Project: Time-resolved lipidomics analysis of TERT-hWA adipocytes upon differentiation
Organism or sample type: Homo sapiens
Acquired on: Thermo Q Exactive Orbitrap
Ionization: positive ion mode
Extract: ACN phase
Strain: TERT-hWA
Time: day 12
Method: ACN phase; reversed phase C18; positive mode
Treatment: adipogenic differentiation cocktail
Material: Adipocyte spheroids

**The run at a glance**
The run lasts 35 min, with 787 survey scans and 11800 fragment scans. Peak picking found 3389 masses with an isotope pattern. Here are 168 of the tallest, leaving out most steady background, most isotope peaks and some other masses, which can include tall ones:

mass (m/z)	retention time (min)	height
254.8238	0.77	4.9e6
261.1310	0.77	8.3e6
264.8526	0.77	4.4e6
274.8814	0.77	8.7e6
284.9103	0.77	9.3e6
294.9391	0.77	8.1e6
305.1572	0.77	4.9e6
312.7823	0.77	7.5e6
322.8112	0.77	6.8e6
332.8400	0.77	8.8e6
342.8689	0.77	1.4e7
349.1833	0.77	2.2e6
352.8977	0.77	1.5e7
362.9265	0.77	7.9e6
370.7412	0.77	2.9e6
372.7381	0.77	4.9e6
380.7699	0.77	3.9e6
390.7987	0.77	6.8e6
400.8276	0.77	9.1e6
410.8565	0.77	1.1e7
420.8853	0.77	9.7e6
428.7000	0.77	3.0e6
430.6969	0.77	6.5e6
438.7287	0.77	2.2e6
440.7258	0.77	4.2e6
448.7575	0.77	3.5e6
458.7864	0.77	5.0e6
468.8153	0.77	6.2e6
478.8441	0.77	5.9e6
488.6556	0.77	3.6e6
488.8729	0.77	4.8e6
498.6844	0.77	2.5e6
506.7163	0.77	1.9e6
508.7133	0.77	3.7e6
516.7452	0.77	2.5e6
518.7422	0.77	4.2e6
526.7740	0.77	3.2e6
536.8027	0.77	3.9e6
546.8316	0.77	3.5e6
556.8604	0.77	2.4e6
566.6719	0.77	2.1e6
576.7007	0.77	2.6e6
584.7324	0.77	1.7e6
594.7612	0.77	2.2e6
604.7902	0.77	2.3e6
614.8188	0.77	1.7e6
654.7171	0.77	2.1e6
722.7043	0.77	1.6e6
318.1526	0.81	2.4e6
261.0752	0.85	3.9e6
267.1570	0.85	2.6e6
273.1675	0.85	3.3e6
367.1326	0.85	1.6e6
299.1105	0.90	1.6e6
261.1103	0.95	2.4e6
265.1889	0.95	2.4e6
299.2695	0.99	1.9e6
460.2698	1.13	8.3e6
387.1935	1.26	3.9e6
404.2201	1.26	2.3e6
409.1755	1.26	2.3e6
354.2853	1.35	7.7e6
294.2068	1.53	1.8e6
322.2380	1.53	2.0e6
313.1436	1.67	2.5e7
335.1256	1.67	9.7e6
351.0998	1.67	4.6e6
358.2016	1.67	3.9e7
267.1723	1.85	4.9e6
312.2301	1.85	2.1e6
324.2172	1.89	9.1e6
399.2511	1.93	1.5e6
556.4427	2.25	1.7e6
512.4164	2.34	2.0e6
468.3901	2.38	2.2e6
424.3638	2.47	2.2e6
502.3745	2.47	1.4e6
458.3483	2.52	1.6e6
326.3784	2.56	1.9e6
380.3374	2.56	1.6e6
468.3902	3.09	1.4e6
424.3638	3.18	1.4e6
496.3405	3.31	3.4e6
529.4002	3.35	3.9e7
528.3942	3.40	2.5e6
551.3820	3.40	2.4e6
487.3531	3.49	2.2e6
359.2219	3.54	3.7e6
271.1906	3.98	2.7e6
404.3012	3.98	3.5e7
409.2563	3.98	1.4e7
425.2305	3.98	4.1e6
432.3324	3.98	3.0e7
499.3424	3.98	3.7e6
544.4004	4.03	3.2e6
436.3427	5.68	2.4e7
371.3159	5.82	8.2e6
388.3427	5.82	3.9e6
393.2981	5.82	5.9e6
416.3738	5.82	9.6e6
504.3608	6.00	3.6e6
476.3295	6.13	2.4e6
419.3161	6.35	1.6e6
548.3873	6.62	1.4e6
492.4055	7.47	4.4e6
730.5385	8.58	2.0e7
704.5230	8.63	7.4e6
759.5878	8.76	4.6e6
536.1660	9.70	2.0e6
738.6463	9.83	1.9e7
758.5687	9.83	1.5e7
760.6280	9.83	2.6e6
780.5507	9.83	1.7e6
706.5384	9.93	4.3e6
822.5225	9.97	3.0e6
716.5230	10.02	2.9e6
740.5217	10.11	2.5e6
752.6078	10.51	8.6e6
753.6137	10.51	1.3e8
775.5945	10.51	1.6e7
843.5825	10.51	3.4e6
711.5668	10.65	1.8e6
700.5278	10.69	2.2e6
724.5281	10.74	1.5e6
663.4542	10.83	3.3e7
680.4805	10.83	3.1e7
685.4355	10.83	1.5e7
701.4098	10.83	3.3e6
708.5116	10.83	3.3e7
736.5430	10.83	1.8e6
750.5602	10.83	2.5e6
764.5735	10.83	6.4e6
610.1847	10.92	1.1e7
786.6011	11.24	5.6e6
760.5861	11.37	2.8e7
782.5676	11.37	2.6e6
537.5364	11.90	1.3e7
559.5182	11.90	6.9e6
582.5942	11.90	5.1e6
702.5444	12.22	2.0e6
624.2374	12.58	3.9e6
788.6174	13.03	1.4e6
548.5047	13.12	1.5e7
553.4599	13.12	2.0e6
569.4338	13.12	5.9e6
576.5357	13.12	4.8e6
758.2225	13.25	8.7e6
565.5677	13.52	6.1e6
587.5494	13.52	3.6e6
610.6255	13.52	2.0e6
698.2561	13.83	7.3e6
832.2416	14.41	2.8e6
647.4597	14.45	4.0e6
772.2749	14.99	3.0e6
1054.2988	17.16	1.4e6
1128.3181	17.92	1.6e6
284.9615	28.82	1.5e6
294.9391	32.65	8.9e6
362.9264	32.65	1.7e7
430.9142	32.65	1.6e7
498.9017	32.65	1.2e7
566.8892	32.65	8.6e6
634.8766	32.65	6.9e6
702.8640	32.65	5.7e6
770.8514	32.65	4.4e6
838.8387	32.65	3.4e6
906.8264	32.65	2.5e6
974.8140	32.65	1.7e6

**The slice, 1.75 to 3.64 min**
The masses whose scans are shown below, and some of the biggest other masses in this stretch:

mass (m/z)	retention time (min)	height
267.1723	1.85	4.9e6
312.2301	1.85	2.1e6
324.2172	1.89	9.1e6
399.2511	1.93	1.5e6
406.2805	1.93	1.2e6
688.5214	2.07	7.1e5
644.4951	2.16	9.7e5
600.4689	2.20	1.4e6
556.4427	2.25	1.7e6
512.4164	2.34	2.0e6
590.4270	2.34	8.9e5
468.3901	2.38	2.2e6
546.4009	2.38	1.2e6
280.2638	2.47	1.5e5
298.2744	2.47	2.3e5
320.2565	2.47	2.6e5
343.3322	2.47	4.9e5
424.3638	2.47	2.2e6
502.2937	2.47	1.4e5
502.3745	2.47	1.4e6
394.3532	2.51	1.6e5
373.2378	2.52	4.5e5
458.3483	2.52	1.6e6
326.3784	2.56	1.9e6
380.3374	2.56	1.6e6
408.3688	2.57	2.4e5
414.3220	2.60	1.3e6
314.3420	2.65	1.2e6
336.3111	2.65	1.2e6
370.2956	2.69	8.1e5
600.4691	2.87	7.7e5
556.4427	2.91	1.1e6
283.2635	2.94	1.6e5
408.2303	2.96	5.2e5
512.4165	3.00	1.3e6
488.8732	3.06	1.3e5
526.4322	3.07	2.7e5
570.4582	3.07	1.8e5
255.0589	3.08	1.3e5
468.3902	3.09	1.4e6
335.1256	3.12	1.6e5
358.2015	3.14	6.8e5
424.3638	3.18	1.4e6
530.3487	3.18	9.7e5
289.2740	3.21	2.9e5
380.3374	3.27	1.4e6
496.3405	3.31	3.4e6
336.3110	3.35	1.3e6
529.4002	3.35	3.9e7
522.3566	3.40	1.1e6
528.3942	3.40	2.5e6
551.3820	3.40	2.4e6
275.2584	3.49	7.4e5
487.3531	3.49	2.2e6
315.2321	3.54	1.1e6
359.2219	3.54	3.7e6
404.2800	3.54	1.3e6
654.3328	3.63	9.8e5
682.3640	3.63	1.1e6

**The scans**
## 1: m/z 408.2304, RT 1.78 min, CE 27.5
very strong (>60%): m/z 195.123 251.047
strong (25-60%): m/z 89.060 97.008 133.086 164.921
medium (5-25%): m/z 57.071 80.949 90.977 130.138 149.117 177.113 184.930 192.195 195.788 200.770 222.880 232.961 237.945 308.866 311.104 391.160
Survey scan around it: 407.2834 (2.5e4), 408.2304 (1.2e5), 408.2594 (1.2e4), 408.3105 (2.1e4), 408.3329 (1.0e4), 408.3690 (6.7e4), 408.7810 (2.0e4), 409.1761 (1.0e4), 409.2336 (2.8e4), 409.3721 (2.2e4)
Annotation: Fragments with one fitting formula: 149.117 C7H17O3+, 133.086 C6H13O3+, 89.060 C4H9O2+.

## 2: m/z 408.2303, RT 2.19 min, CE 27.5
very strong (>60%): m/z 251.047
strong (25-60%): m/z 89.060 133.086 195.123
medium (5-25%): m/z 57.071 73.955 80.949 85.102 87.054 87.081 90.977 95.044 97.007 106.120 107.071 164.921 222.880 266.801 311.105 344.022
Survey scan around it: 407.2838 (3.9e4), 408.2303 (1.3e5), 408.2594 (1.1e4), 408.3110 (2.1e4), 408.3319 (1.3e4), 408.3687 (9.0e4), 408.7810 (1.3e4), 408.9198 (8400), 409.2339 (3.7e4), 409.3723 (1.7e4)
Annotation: Fragments with one fitting formula: 133.086 C6H13O3+, 107.071 C4H11O3+, 87.081 C5H11O+, 85.102 C6H13+. The spectrum may be mixed.

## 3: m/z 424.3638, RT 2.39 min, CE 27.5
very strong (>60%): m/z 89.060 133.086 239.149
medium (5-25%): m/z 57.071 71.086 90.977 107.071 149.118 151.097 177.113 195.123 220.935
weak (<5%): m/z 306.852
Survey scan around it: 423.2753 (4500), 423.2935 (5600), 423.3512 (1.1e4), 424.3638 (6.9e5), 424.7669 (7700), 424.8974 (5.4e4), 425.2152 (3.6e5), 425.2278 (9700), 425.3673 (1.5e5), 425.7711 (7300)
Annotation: [M+NH4]+ of C22H46O6; probably Laureth-5, CCCCCCCCCCCCOCCOCCOCCOCCOCCO or a near isomer. Likely class: Organooxygen compounds.
Assigned peaks:
- 57.071: C4H9+
- 71.086: C5H11+
- 107.071: C4H11O3+
- 149.118: C7H17O3+
- 151.097: C6H15O4+
- 195.123: C8H19O5+
- 239.149: C10H23O6+
Structure candidates for C22H46O6 [M+NH4]+, most likely first:
- Laureth-5, CCCCCCCCCCCCOCCOCCOCCOCCOCCO (48%)
- CCCCCCCCCCC(C)OCCOCCOCCOCCOCCO (17%)
- CCCCCCCCCC(CC)OCCOCCOCCOCCOCCO (9%)
- CCCCCCCC(CCCC)OCCOCCOCCOCCOCCO (4%)
- something else (22%)

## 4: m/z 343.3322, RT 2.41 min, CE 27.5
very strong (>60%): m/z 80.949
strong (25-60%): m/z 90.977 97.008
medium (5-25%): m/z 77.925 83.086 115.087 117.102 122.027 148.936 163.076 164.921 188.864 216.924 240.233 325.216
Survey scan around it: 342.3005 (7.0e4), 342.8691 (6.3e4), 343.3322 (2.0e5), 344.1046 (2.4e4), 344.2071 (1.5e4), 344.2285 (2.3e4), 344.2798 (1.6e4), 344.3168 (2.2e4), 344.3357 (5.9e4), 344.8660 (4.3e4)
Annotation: Fragments with one fitting formula: 115.087 C5H11N2O+, 83.086 C6H11+.

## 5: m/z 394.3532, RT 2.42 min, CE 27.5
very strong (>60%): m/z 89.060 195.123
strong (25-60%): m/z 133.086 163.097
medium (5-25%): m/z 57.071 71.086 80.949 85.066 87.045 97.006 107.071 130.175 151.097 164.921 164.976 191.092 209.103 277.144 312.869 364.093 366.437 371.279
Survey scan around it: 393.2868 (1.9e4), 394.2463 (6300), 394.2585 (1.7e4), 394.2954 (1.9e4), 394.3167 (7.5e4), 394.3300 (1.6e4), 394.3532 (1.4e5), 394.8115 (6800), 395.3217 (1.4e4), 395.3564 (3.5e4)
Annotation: Ion formula probably C21H48NO5+. The spectrum may be mixed.
Assigned peaks:
- 57.071: C4H9+
- 71.086: C5H11+
- 85.066: C5H9O+
- 87.045: C4H7O2+
- 107.071: C4H11O3+
- 151.097: C6H15O4+
- 163.097: C7H15O4+
- 195.123: C8H19O5+
Structure candidates for C21H44O5 [M+NH4]+, most likely first:
- 2-[2-[2-(2-tridecoxyethoxy)ethoxy]ethoxy]ethanol, CCCCCCCCCCCCCOCCOCCOCCOCCO (18%)
- something else (82%)

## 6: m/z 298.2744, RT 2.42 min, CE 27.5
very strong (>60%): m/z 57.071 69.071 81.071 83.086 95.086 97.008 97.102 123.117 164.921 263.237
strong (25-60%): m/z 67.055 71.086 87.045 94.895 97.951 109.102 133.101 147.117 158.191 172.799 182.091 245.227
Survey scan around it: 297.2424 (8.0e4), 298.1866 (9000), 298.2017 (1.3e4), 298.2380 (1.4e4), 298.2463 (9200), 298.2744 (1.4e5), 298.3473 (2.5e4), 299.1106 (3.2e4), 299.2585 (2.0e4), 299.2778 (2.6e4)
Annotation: Composition C18H36NO2+; not identified further.
Assigned peaks:
- 57.071: C4H9+
- 67.055: C5H7+
- 69.071: C5H9+
- 71.086: C5H11+
- 81.071: C6H9+
- 83.086: C6H11+
- 87.045: C4H7O2+
- 95.086: C7H11+
- 97.102: C7H13+
- 109.102: C8H13+
- 123.117: C9H15+
- 133.101: C10H13+
- 147.117: C11H15+
- 158.191: C10H24N+
- 245.227: C18H29+ (loss of 2 H2O + NH3)
- 263.237: C18H31O+ (loss of H2O + NH3)

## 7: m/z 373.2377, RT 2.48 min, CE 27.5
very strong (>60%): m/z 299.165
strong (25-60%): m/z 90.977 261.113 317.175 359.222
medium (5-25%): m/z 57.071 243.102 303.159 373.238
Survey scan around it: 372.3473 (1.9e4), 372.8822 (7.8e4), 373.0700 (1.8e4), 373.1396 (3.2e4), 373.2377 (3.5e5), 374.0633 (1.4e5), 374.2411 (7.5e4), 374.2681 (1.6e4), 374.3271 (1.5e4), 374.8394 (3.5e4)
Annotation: Ion formula probably C23H33O4+.
Assigned peaks:
- 57.071: C4H9+
- 243.102: C15H15O3+
- 261.113: C15H17O4+
- 299.165: C19H23O3+ (loss of C4H10O)
- 303.159: C18H23O4+ (loss of C5H10)
- 317.175: C19H25O4+ (loss of C4H8)
- 359.222: C22H31O4+ (loss of CH2)
- 373.238: precursor

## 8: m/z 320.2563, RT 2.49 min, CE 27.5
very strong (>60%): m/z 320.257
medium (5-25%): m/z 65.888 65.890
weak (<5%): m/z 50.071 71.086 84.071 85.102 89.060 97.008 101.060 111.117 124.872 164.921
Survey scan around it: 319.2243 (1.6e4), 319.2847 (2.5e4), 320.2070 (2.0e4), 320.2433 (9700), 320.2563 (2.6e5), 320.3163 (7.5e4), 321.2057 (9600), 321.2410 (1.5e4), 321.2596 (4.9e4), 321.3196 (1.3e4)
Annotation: Appears at about the same time as scan 6, and the two masses fit one molecule, C18H35NO2, as [M+H]+ there and [M+Na]+ here. The ion is then C18H35NNaO2+.

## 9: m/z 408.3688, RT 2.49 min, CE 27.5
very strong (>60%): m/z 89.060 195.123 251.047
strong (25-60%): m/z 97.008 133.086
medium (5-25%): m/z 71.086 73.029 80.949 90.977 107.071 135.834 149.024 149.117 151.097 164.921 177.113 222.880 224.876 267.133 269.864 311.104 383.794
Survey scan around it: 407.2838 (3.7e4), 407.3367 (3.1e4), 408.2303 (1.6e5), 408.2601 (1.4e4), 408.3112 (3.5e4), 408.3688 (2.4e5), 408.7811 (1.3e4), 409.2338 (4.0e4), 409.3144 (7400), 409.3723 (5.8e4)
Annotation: Ion formula probably C22H50NO5+. The spectrum may be mixed.
Assigned peaks:
- 71.086: C5H11+
- 73.029: C3H5O2+
- 107.071: C4H11O3+
- 149.117: C7H17O3+
- 151.097: C6H15O4+
- 195.123: C8H19O5+
Structure candidates for C22H46O5 [M+NH4]+, most likely first:
- 2-[2-[2-(2-tetradecoxyethoxy)ethoxy]ethoxy]ethanol, CCCCCCCCCCCCCCOCCOCCOCCOCCO (39%)
- CCCCCCCCCCCCC(C)OCCOCCOCCOCCO (in silico) (3%)
- something else (58%)

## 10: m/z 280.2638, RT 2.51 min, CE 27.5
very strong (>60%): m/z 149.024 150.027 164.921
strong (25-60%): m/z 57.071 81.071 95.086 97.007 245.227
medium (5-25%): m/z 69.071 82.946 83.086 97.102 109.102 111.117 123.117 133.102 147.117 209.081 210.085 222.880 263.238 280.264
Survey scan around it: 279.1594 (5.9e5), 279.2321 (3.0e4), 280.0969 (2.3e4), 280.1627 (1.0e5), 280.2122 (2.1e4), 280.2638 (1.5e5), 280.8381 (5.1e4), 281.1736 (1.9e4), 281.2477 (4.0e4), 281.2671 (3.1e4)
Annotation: Comes out with scan 6, and the two masses fit one molecule, C18H35NO2, as [M+H]+ there and [M+H-H2O]+ here. The ion is then C18H34NO+.

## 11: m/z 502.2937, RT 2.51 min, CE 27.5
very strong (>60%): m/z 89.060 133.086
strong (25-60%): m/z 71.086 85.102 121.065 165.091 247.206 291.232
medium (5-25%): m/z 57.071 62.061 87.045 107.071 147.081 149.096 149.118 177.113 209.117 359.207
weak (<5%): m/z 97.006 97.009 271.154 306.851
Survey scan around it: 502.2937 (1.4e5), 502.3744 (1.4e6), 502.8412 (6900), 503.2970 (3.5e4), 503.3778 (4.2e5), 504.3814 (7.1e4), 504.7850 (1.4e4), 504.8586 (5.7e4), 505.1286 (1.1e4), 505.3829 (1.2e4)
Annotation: Ranked ion formulas (unconfirmed): C25H45NO7P+ 0.82. If right, neutral C25H44NO7P, [M+H]+. Assuming C25H45NO7P+: fragment formulas: 291.232 C19H31O2+, 247.206 C17H27O+, 209.117 C12H17O3+, 165.091 C10H13O2+, 149.118 C7H17O3+, 149.096 C10H13O+, 147.081 C10H11O+, 121.065 C8H9O+, 107.071 C4H11O3+, 97.006 CH6O3P+, 87.045 C4H7O2+, 85.102 C6H13+, 71.086 C5H11+, 62.061 C2H8NO+, 57.071 C4H9+. The spectrum may be mixed.

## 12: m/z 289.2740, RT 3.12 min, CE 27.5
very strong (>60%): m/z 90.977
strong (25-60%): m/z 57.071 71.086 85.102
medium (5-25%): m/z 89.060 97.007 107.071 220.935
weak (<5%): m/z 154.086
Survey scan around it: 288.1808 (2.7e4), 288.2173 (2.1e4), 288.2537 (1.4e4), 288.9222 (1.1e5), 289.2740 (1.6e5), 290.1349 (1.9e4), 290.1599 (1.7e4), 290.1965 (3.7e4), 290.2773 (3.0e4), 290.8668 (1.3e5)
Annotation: C17H37O3+; most likely C17H36O3 as [M+H]+. No structure assigned. Likely class: Organooxygen compounds.
Assigned peaks:
- 57.071: C4H9+
- 71.086: C5H11+
- 85.102: C6H13+
- 107.071: C4H11O3+

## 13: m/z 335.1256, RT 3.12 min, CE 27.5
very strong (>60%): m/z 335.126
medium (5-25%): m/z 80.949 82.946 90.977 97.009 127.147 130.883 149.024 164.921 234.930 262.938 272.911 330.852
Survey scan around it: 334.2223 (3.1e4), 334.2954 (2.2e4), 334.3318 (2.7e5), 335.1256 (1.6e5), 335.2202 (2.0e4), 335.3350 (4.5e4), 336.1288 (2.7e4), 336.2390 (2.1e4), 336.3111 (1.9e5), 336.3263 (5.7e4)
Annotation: Composition C19H20NaO4+; not identified further. Another ion of the same compound would help confirm this.

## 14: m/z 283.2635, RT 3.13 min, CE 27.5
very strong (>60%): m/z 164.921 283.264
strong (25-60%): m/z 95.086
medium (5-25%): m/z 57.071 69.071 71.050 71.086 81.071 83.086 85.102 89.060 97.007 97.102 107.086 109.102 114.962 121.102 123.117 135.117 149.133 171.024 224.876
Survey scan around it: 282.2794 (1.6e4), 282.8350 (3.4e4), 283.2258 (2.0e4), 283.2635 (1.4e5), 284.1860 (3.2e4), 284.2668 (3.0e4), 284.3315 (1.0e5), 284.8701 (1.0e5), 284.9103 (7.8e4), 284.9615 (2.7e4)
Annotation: C18H35O2+; most likely C18H34O2 as [M+H]+. No structure assigned.
Assigned peaks:
- 57.071: C4H9+
- 69.071: C5H9+
- 71.050: C4H7O+
- 71.086: C5H11+
- 81.071: C6H9+
- 83.086: C6H11+
- 85.102: C6H13+
- 95.086: C7H11+
- 97.102: C7H13+
- 107.086: C8H11+
- 109.102: C8H13+
- 121.102: C9H13+
- 123.117: C9H15+
- 135.117: C10H15+
- 149.133: C11H17+
- 283.264: precursor

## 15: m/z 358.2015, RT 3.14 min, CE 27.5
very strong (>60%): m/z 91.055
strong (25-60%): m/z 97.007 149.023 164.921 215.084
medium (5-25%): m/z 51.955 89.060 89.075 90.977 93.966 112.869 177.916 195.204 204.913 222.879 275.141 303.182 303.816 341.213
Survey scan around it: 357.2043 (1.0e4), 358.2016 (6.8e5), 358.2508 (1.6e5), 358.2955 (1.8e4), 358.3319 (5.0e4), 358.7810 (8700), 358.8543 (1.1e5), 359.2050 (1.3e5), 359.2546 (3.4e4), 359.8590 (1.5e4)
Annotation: Ion formula probably C21H28NO4+. The call may need more than this one scan. Some main peaks are unassigned, so the spectrum may be mixed.

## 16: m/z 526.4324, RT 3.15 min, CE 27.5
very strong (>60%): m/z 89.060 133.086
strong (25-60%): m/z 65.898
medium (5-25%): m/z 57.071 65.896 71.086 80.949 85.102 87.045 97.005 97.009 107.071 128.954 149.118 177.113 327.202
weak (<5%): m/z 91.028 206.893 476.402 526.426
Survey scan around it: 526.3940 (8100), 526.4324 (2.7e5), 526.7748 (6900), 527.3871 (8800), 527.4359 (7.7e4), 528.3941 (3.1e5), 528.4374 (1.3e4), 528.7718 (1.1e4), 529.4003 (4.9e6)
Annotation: C27H60NO8+; most likely C27H56O8 as [M+NH4]+. No structure assigned. Likely class: Organooxygen compounds.
Assigned peaks:
- 57.071: C4H9+
- 71.086: C5H11+
- 85.102: C6H13+
- 87.045: C4H7O2+
- 107.071: C4H11O3+
- 149.118: C7H17O3+
- 327.202: C14H31O8+
Structure candidates for C27H56O8 [M+NH4]+, most likely first:
- CCCCCCCCCCCCCOCCOCCOCCOCCOCCOCCOCCO (27%)
- CC(C)CCCCCCCCCCOCCOCCOCCOCCOCCOCCOCCO (7%)
- CCCCCCCCCCCC(C)OCCOCCOCCOCCOCCOCCOCCO (in silico) (4%)
- something else (62%)

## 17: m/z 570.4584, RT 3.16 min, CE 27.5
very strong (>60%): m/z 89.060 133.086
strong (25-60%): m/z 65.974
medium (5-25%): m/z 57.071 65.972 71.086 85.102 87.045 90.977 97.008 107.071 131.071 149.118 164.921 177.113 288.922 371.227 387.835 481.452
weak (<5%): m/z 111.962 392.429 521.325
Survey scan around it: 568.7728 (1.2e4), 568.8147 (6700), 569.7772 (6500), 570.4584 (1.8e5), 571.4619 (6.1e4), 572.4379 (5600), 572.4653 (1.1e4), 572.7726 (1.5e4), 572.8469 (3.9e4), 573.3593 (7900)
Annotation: C29H64NO9+; most likely C29H60O9 as [M+NH4]+. No structure assigned. Likely class: Organooxygen compounds.
Assigned peaks:
- 57.071: C4H9+
- 71.086: C5H11+
- 85.102: C6H13+
- 87.045: C4H7O2+
- 89.060: C4H9O2+
- 107.071: C4H11O3+
- 131.071: C6H11O3+
- 133.086: C6H13O3+
- 149.118: C7H17O3+
- 177.113: C8H17O4+
Structure candidates for C29H60O9 [M+NH4]+, most likely first:
- CCCCCCCCCCCCCOCCOCCOCCOCCOCCOCCOCCOCCO (17%)
- CCCCCCCCCCCC(C)OCCOCCOCCOCCOCCOCCOCCOCCO (10%)
- CCCCCCCCCCOCCOCCOCCOCCOCCOCCOCCOCCOC(C)C (5%)
- CC(C)CCCCCCCCCCOCCOCCOCCOCCOCCOCCOCCOCCO (3%)
- something else (65%)

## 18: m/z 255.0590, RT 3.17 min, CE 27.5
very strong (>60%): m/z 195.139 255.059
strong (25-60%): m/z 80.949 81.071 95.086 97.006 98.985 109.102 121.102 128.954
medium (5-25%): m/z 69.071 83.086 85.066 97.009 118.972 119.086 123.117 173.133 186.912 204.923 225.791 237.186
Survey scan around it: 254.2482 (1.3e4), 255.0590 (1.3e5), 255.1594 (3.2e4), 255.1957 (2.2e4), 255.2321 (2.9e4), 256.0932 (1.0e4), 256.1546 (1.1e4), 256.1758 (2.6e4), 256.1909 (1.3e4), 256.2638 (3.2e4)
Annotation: Unassigned.

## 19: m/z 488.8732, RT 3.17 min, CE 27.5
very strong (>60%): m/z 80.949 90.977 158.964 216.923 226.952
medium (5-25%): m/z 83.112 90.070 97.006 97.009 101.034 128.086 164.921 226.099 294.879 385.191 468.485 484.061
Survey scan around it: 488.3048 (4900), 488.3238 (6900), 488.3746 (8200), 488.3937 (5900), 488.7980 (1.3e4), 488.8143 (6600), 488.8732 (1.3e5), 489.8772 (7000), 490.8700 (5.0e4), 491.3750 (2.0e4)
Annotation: Likely inorganic or metal-containing ion.

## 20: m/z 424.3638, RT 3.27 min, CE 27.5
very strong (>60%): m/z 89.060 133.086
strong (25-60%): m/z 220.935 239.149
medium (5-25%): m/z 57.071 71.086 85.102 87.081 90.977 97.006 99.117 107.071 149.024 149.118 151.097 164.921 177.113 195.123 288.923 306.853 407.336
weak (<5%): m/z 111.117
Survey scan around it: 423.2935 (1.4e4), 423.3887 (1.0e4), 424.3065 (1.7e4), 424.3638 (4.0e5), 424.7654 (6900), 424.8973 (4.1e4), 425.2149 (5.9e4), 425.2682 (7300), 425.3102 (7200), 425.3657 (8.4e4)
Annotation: [M+NH4]+ of C22H46O6; a weak lead is Laureth-5, CCCCCCCCCCCCOCCOCCOCCOCCOCCO or something close to it. Likely class: Organooxygen compounds.
Assigned peaks:
- 57.071: C4H9+
- 71.086: C5H11+
- 85.102: C6H13+
- 87.081: C5H11O+
- 99.117: C7H15+
- 107.071: C4H11O3+
- 111.117: C8H15+
- 149.118: C7H17O3+
- 151.097: C6H15O4+
- 195.123: C8H19O5+
- 239.149: C10H23O6+

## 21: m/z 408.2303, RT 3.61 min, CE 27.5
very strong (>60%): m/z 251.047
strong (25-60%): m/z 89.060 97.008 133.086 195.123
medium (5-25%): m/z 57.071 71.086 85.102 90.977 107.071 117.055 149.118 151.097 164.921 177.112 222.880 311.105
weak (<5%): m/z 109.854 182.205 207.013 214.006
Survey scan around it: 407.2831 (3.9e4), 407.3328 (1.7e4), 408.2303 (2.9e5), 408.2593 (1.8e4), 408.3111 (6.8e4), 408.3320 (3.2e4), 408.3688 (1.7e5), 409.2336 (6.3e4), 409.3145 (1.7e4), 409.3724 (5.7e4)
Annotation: Fragments with one fitting formula: 151.097 C6H15O4+, 149.118 C7H17O3+, 133.086 C6H13O3+, 117.055 C5H9O3+, 107.071 C4H11O3+, 89.060 C4H9O2+, 85.102 C6H13+. The spectrum may be mixed.

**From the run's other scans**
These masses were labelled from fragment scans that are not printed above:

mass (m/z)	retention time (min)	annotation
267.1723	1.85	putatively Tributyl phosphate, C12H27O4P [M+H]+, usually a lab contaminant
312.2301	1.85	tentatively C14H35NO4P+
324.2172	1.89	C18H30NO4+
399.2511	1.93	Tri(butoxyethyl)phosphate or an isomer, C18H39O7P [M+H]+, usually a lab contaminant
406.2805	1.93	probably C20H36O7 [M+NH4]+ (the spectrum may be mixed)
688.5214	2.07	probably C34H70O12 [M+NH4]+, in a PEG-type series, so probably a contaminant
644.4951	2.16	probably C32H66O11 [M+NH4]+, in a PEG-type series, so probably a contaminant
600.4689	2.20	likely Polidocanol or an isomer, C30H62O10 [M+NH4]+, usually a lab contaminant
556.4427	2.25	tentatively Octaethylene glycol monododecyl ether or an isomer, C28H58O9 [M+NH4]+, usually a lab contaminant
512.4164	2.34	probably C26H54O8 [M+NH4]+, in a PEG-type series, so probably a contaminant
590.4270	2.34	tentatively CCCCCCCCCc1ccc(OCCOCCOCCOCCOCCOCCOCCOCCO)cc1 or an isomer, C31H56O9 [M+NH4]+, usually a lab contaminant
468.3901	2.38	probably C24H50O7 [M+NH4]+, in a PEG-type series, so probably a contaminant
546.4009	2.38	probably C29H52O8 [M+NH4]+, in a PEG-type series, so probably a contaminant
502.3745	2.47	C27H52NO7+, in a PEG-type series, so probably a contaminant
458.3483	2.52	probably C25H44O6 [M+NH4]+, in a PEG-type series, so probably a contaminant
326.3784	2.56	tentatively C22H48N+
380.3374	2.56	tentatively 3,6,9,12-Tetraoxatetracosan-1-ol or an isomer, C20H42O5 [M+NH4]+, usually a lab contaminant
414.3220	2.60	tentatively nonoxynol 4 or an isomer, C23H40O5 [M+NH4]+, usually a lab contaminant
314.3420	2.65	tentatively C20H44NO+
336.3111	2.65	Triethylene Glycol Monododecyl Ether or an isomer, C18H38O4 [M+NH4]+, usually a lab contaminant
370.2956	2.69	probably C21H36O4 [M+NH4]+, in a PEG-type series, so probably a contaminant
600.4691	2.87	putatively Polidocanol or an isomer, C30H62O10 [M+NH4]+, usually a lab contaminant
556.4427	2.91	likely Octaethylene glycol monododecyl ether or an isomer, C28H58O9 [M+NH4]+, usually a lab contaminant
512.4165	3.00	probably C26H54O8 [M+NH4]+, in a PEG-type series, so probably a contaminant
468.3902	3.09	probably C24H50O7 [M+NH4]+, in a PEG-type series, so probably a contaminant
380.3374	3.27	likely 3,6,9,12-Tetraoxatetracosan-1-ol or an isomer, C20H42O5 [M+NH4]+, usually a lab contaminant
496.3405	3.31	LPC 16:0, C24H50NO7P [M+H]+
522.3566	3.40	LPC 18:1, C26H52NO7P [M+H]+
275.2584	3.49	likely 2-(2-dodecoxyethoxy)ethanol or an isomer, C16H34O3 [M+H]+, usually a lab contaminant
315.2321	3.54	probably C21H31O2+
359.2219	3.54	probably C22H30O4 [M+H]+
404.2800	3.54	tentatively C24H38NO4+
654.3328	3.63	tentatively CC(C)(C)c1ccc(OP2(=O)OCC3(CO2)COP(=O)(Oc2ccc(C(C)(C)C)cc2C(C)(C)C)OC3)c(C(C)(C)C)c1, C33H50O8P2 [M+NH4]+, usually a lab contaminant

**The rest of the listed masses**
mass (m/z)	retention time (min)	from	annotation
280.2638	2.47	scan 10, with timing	probably [M+H-H2O]+ of the molecule that gives 298.2744 (C18H35NO2)
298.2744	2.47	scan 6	C18H36NO2+, which with 320.2565 and 280.2638 fits [M+H]+ of C18H35NO2
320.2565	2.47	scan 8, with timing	probably [M+Na]+ of the molecule that gives 298.2744 (C18H35NO2)
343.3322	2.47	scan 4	no label
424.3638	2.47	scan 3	likely Laureth-5 or an isomer, C22H46O6 [M+NH4]+, usually a lab contaminant
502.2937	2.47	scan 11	no label
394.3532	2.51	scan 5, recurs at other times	tentatively C21H48NO5+ (the spectrum may be mixed) (perhaps background, or a peak's tail)
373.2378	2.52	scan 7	tentatively C23H33O4+
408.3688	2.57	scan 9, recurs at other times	tentatively C22H50NO5+ (the spectrum may be mixed) (perhaps background, or a peak's tail)
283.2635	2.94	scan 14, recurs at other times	probably C18H34O2 [M+H]+ (perhaps background, or a peak's tail)
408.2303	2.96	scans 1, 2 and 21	no label
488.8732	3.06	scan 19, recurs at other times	probably an inorganic or metal-containing ion (perhaps background, or a peak's tail)
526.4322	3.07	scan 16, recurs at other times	probably C27H56O8 [M+NH4]+ (perhaps background, or a peak's tail)
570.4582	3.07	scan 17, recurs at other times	probably C29H60O9 [M+NH4]+ (perhaps background, or a peak's tail)
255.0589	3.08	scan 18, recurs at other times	no label (perhaps background, or a peak's tail)
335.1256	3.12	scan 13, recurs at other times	probably C19H20NaO4+ (perhaps background, or a peak's tail)
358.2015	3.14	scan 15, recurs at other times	tentatively C21H28NO4+ (the spectrum may be mixed) (perhaps background, or a peak's tail)
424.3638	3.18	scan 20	tentatively Laureth-5 or an isomer, C22H46O6 [M+NH4]+, usually a lab contaminant
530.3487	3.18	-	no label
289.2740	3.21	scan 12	probably C17H36O3 [M+H]+
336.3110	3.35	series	likely an ethoxylated polymer, in a series 44.026 Da apart in neutral mass
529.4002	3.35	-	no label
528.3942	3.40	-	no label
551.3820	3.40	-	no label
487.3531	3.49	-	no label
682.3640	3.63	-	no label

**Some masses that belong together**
- At 2.47 min, 3 masses probably come from one molecule, C18H35NO2: 298.2744 [M+H]+, 320.2565 [M+Na]+ and 280.2638 [M+H-H2O]+.